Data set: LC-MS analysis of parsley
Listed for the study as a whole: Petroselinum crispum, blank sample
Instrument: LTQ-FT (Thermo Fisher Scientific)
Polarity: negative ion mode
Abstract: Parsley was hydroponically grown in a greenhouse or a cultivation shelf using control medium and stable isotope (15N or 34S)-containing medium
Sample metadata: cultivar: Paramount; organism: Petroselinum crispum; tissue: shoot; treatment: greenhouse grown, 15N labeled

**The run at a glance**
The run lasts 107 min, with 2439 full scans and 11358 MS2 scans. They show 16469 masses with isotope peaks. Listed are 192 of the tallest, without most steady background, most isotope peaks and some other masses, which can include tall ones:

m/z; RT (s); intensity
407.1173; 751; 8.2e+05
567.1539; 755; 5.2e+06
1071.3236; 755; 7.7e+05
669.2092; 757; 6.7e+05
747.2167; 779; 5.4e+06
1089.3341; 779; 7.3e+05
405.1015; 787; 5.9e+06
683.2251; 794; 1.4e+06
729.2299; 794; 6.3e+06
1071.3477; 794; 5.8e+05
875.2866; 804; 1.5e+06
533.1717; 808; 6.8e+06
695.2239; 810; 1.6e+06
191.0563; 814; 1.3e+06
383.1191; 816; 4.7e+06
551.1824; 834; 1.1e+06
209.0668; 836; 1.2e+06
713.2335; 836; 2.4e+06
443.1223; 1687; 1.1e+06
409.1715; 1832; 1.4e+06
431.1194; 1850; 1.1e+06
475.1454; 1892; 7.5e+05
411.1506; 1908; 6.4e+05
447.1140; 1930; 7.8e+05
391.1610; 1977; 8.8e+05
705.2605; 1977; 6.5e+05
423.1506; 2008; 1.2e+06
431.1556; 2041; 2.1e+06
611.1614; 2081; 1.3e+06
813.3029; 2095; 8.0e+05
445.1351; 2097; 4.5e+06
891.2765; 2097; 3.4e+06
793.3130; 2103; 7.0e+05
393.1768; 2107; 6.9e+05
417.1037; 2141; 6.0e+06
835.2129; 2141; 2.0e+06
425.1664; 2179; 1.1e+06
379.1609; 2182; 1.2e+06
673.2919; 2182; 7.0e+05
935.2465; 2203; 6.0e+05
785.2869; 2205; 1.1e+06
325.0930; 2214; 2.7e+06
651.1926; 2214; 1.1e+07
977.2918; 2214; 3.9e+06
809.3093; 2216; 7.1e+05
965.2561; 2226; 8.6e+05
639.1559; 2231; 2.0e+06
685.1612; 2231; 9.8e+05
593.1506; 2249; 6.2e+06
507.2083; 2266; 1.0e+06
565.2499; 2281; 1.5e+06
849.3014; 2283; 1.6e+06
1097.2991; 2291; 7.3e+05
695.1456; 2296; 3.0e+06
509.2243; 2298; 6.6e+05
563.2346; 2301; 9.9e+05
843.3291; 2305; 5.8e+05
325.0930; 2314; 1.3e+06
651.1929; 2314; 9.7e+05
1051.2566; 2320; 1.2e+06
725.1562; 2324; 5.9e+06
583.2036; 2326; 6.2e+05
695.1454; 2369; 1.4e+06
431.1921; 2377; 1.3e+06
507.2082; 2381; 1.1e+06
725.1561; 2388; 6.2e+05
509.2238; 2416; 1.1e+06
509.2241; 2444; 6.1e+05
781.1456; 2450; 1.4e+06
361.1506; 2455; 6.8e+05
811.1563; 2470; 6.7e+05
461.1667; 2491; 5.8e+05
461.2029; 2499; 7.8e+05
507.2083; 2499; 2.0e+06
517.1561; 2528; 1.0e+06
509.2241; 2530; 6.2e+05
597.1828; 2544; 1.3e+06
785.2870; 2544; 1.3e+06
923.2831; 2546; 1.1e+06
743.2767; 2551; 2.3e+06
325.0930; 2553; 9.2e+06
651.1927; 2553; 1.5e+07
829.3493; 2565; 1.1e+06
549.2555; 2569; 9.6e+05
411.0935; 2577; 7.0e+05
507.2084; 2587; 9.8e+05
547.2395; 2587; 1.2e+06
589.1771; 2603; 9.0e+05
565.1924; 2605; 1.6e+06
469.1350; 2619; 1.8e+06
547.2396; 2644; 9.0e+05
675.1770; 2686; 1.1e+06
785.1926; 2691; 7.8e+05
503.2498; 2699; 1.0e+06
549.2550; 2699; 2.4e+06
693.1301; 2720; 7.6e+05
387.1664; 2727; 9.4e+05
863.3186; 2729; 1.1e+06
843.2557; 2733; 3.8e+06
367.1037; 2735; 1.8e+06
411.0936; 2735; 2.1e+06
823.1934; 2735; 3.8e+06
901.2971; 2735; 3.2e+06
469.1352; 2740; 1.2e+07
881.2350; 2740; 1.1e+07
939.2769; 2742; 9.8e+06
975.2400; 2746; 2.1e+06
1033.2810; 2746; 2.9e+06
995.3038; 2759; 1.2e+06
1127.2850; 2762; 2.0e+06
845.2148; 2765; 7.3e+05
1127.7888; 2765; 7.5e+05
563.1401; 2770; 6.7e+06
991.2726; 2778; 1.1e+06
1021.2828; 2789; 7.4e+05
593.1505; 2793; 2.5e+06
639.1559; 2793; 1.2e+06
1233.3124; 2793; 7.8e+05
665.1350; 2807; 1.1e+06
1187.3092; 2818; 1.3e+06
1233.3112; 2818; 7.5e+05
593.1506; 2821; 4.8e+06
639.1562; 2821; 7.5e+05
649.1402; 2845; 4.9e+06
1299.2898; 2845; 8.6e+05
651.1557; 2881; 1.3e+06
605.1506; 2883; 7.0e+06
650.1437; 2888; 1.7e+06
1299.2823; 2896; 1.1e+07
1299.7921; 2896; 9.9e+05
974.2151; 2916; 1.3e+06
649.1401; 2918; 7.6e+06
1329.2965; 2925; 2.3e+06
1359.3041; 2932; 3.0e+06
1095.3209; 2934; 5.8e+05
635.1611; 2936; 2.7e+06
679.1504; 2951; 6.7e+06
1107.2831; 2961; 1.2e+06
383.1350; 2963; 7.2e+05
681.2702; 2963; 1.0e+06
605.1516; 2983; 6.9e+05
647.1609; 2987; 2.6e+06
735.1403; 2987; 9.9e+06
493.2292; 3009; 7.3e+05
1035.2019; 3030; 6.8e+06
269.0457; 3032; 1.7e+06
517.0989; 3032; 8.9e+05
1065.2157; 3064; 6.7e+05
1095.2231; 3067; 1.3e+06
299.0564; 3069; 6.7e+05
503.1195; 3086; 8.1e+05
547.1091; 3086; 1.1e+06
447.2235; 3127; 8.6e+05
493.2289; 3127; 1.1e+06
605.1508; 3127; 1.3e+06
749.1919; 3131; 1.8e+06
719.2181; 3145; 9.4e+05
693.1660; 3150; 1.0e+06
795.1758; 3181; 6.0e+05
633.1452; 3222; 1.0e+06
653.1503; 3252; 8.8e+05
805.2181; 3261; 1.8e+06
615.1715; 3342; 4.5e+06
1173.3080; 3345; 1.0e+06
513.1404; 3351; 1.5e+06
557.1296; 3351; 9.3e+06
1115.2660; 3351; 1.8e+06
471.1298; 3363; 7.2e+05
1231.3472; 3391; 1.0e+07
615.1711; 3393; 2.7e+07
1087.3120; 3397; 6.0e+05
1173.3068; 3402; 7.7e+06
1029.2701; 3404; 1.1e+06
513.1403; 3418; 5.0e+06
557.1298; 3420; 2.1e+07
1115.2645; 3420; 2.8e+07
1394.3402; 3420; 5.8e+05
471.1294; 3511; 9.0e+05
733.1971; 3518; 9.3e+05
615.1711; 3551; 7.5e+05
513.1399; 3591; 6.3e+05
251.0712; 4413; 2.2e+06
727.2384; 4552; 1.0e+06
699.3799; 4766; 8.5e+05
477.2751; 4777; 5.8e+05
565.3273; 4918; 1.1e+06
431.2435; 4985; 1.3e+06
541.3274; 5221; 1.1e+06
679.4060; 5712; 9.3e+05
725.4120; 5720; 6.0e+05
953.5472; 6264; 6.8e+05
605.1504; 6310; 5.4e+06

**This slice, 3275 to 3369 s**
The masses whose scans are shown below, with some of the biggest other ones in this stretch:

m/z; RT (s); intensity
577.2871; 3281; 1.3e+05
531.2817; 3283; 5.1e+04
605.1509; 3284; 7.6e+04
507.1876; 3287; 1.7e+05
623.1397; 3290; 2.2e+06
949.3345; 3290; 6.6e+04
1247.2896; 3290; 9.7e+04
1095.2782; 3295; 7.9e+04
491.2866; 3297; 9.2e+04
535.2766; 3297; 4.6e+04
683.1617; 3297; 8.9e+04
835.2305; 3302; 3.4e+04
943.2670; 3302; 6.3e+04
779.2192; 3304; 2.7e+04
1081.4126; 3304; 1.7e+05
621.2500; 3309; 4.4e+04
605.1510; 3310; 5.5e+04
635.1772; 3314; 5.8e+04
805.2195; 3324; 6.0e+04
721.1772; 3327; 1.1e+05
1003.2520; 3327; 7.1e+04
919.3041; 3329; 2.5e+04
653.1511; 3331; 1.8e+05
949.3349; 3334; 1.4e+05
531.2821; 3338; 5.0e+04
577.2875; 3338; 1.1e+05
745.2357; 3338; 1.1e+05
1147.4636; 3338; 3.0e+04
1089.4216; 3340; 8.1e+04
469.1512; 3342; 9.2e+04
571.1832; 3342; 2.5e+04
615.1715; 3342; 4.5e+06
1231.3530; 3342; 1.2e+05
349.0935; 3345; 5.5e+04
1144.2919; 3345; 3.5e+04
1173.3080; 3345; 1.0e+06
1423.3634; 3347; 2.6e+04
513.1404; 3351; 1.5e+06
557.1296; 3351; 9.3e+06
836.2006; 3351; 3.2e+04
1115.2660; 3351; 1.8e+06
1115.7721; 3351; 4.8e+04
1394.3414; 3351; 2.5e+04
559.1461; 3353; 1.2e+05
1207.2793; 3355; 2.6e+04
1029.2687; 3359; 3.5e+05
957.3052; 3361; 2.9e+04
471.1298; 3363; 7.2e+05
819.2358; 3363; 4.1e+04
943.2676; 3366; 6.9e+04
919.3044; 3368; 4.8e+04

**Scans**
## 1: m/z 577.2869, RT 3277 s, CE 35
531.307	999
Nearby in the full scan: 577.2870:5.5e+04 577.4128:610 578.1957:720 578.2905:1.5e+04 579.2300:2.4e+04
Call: The ion is C27H45O13-. This scan alone may not settle the call. Some main peaks are unassigned, so the spectrum may be mixed.

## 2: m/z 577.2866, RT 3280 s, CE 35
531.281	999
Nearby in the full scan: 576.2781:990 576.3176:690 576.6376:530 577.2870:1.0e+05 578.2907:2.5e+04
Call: The ion is C27H45O13-. Confidence 0.96.

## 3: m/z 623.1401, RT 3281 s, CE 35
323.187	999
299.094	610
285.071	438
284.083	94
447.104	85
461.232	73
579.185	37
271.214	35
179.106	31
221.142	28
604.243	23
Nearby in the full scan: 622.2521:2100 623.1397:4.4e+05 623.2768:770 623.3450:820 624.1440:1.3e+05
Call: Best ion formula, uncertain: C31H27O14-. This scan alone may not settle the call.

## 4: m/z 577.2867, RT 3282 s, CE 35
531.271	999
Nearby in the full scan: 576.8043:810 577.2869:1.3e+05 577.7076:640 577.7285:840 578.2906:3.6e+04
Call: The ion is C27H45O13-. This scan alone may not settle the call. Some main peaks are unassigned, so the spectrum may be mixed.

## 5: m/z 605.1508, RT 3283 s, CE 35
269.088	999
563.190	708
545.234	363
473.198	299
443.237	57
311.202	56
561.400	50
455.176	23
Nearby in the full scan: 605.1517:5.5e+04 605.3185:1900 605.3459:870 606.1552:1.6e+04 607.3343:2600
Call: Best ion formula, uncertain: C28H29O15-. This scan alone may not settle the call. Some main peaks are unassigned, so the spectrum may be mixed.

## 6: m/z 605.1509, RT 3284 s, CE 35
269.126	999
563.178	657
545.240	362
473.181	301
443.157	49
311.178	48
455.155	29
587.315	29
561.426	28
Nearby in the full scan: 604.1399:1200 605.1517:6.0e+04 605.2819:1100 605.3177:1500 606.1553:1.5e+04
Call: Best ion formula, uncertain: C28H29O15-. This scan alone may not settle the call.

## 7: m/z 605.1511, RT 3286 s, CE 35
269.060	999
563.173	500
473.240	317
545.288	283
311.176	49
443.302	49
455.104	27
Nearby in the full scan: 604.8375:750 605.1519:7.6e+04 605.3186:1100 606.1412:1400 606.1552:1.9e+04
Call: Best ion formula, uncertain: C28H29O15-. This scan alone may not settle the call. Some main peaks are unassigned, so the spectrum may be mixed.

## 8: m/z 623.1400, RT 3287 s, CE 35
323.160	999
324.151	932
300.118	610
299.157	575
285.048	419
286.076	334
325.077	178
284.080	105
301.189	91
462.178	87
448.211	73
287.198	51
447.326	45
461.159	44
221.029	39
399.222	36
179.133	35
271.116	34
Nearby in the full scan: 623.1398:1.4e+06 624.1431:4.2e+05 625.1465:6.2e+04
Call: Best ion formula, uncertain: C31H27O14-. This scan alone may not settle the call.

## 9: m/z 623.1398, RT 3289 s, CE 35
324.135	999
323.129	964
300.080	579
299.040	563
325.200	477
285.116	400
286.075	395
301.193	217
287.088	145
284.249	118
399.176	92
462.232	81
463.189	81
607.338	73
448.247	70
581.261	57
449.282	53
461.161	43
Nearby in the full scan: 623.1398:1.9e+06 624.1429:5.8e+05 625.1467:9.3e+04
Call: Best ion formula, uncertain: C31H27O14-. Confidence 0.85.

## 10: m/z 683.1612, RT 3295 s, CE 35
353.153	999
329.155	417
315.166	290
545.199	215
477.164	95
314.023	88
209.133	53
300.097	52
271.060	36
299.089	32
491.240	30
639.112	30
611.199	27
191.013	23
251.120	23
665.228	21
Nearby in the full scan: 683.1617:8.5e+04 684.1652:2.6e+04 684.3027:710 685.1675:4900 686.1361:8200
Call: Best ion formula, uncertain: C33H31O16-. This scan alone may not settle the call. Confidence 0.69.

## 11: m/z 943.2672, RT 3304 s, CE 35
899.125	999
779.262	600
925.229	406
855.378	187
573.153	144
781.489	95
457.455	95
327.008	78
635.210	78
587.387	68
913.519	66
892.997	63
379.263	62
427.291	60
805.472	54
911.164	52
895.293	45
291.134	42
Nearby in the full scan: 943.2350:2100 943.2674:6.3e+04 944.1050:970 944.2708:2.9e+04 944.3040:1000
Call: Best ion formula, uncertain: C48H47O20-. This scan alone may not settle the call. Some main peaks are unassigned, so the spectrum may be mixed.

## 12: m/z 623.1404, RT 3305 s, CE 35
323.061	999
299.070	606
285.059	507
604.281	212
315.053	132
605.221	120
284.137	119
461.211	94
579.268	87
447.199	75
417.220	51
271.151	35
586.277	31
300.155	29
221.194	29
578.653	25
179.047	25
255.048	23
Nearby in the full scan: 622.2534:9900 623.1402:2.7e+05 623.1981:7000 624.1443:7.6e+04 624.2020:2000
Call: Best ion formula, uncertain: C31H27O14-.

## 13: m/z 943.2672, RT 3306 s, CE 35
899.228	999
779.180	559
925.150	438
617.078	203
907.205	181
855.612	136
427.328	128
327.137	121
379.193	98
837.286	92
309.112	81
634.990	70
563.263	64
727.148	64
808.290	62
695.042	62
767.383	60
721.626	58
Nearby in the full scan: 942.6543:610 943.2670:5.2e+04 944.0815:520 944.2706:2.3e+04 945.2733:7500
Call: Best ion formula, uncertain: C48H47O20-. This scan alone may not settle the call. Some main peaks are unassigned, so the spectrum may be mixed.

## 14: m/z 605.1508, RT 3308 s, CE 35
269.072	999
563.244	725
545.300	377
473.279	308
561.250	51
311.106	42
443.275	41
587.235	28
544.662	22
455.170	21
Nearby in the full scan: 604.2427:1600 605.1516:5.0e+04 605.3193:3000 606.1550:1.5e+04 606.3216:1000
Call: The ion is C28H29O15-. This scan alone may not settle the call. Some main peaks are unassigned, so the spectrum may be mixed.

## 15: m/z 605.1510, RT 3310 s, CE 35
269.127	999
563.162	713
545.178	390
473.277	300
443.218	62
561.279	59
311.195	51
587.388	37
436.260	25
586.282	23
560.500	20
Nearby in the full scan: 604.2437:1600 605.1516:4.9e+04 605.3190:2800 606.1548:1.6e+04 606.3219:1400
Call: The ion is C28H29O15-. This scan alone may not settle the call. Some main peaks are unassigned, so the spectrum may be mixed.

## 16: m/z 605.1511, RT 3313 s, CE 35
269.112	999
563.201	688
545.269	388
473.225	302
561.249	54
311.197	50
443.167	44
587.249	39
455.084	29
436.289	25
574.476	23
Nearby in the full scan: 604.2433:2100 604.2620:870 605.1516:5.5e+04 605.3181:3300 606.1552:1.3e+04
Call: Best ion formula, uncertain: C28H29O15-. This scan alone may not settle the call. Some main peaks are unassigned, so the spectrum may be mixed.

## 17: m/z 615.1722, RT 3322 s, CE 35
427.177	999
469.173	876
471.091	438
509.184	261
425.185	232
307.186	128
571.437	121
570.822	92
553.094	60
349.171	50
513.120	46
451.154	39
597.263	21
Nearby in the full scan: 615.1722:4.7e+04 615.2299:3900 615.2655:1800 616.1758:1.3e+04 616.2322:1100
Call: Candidate ion formulas, none certain: C22H37N2O14P2-, score 0.40.

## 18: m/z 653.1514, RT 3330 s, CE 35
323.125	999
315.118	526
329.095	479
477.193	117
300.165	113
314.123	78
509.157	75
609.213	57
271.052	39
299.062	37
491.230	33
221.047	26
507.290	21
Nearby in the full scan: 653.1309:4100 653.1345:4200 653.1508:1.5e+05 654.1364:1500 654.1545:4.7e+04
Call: Candidate ion formulas, none certain: C24H35N2O15P2-, score 0.10.

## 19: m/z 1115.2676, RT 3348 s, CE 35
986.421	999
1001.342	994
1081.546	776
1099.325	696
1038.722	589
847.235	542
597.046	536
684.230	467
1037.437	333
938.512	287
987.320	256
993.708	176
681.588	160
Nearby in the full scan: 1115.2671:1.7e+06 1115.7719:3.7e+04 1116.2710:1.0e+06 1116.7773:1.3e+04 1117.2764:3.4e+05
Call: Best ion formula, uncertain: C54H51O26-. This scan alone may not settle the call. Some main peaks are unassigned, so the spectrum may be mixed.

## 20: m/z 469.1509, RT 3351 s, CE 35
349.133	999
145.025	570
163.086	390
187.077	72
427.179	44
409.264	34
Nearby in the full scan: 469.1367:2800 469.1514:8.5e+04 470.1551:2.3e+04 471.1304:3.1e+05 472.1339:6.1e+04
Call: No annotation.

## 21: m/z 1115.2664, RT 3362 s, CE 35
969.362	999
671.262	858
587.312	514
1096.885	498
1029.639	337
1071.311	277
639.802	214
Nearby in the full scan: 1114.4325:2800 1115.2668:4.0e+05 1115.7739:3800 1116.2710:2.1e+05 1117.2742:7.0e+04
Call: Best ion formula, uncertain: C54H51O26-. This scan alone may not settle the call. Some main peaks are unassigned, so the spectrum may be mixed.

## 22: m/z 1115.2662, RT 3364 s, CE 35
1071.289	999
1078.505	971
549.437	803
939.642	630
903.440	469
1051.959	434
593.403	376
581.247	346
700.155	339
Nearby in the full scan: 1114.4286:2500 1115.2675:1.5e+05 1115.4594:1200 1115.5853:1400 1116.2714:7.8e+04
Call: Best ion formula, uncertain: C54H51O26-. This scan alone may not settle the call. Some main peaks are unassigned, so the spectrum may be mixed.

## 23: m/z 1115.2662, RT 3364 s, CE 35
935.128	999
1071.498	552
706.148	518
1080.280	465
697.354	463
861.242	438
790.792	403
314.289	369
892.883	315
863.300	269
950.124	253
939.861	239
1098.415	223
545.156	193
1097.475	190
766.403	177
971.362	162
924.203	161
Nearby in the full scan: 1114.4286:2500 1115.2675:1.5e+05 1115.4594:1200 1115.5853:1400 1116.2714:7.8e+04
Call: Best ion formula, uncertain: C54H51O26-. This scan alone may not settle the call. Some main peaks are unassigned, so the spectrum may be mixed.

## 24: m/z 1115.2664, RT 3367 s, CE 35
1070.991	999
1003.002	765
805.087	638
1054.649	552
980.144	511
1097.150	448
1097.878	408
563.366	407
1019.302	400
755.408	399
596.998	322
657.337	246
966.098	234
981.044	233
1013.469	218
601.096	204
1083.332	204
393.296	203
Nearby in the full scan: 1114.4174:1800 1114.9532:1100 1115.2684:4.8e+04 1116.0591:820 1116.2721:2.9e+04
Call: Best ion formula, uncertain: C54H51O26-. Some main peaks are unassigned, so the spectrum may be mixed.

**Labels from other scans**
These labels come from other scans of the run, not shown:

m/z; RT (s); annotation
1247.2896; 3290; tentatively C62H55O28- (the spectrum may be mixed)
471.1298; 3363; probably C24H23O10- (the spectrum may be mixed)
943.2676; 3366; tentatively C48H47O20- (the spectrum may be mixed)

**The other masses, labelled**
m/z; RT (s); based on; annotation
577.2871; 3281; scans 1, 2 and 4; probably C27H45O13- (the spectrum may be mixed)
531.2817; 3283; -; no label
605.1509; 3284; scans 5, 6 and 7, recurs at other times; tentatively C28H29O15- (the spectrum may be mixed) (perhaps background, or a peak's tail)
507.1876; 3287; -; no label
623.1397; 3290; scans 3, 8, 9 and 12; tentatively C31H27O14-
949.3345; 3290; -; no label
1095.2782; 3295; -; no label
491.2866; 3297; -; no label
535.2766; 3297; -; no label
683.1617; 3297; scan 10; tentatively C33H31O16-
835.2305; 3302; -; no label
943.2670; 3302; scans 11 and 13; tentatively C48H47O20- (the spectrum may be mixed)
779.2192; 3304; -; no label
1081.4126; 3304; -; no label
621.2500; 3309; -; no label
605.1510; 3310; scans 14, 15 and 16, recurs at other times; probably C28H29O15- (the spectrum may be mixed) (perhaps background, or a peak's tail)
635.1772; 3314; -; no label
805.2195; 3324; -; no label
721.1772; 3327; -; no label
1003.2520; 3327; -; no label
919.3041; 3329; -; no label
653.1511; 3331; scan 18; no label
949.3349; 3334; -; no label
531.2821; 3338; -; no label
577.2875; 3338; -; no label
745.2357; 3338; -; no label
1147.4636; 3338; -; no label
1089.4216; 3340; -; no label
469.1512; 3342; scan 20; no label
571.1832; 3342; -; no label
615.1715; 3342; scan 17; no label
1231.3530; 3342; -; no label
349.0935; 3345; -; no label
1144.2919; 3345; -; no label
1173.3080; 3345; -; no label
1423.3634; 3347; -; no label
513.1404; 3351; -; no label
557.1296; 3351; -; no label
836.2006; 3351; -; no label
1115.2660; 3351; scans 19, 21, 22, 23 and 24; tentatively C54H51O26- (the spectrum may be mixed)
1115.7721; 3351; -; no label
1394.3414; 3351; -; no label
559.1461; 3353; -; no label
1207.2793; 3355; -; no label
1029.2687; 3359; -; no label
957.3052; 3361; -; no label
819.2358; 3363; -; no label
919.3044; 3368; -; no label